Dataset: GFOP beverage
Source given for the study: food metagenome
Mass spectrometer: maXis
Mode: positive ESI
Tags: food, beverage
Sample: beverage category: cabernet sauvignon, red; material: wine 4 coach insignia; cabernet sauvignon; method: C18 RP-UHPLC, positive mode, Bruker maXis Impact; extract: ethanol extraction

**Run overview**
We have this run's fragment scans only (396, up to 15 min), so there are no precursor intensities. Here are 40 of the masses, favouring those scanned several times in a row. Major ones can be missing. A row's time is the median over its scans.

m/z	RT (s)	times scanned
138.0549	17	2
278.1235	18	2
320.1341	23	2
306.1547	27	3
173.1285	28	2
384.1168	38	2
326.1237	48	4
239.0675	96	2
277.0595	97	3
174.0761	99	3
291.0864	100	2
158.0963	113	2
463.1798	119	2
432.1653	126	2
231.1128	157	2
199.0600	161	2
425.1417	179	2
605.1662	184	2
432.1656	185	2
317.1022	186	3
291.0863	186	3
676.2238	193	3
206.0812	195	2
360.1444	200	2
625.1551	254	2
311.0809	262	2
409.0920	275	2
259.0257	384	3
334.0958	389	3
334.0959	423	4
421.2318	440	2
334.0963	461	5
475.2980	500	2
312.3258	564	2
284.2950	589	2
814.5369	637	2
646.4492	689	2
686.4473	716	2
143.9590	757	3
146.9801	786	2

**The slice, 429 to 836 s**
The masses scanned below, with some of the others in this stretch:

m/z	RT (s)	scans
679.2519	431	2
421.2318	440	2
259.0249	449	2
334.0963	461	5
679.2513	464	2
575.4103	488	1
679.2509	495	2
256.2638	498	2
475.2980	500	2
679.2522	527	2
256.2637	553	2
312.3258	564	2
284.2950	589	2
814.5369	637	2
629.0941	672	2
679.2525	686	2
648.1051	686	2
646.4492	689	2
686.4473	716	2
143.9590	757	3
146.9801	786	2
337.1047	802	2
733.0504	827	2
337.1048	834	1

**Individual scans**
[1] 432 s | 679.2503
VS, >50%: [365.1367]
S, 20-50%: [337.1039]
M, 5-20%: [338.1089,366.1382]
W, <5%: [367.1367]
Tentative formulas, best first: C36H43N2O7S2+, score 0.17; C27H43N4O14S+, score 0.13.

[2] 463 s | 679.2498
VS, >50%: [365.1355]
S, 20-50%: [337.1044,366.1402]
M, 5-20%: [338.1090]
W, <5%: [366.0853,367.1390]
Tentative formulas, best first: C35H39N2O12+, score 0.23.

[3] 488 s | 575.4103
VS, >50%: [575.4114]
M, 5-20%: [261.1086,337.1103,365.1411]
Tentative composition C29H60NaO9+. Another ion of the same compound would help confirm this.

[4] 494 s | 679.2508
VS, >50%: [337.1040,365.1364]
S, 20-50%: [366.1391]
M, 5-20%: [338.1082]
Tentative formulas, best first: C38H40NaO10+, score 0.29.

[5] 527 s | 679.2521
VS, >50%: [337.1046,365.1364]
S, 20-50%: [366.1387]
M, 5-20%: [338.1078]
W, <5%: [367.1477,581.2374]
Tentative formulas, best first: C38H40NaO10+, score 0.26.

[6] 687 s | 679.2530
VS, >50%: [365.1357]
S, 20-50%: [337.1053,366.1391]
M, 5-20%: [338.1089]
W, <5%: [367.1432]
Tentative formulas, best first: C26H44N2NaO17+, score 0.14.

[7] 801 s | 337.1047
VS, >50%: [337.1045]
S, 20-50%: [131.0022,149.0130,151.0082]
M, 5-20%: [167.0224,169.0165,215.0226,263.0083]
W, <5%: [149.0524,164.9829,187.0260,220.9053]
The ion is C18H18NaO5+. Another ion of the same compound would help confirm this. Some main peaks are unassigned, so the spectrum may be mixed.

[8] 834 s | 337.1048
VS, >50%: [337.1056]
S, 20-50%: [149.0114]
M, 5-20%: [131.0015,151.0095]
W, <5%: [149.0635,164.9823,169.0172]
The ion is C18H18NaO5+. Another ion of the same compound would help confirm this.

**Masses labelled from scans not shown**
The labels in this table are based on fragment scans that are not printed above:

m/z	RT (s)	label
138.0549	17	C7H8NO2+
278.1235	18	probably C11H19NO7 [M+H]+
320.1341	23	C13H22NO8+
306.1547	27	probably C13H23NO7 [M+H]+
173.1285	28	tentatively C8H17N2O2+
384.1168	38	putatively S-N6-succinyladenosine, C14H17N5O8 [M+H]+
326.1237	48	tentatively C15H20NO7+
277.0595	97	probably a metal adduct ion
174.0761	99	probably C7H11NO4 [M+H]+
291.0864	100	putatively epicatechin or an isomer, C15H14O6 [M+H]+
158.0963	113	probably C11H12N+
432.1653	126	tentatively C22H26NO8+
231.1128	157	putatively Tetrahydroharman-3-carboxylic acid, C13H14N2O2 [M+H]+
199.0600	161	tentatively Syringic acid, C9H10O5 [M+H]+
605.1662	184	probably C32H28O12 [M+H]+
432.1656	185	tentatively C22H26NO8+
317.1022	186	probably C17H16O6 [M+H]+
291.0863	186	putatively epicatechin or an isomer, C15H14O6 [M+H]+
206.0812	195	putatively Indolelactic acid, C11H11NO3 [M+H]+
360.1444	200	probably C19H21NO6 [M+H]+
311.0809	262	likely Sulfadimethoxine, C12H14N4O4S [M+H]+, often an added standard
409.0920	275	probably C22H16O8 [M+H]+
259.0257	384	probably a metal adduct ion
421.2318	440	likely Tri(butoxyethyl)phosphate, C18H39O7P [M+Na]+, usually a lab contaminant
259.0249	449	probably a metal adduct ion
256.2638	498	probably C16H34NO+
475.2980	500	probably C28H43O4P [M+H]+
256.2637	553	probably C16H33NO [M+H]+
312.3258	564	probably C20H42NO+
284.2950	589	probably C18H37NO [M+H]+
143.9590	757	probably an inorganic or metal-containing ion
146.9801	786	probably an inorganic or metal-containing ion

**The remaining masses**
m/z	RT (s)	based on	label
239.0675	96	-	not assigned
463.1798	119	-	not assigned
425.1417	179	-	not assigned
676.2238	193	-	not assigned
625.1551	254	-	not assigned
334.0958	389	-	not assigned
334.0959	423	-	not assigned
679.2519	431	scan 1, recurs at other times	not assigned (perhaps background, or a peak's tail)
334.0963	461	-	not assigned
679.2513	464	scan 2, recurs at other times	not assigned (perhaps background, or a peak's tail)
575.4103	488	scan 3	tentatively C29H60NaO9+
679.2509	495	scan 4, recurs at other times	not assigned (perhaps background, or a peak's tail)
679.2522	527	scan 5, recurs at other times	not assigned (perhaps background, or a peak's tail)
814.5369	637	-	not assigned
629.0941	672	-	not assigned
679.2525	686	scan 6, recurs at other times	not assigned (perhaps background, or a peak's tail)
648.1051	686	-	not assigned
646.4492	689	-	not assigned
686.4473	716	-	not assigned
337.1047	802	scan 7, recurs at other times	probably C18H18NaO5+ (the spectrum may be mixed) (perhaps background, or a peak's tail)
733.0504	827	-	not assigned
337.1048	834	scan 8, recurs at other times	probably C18H18NaO5+ (perhaps background, or a peak's tail)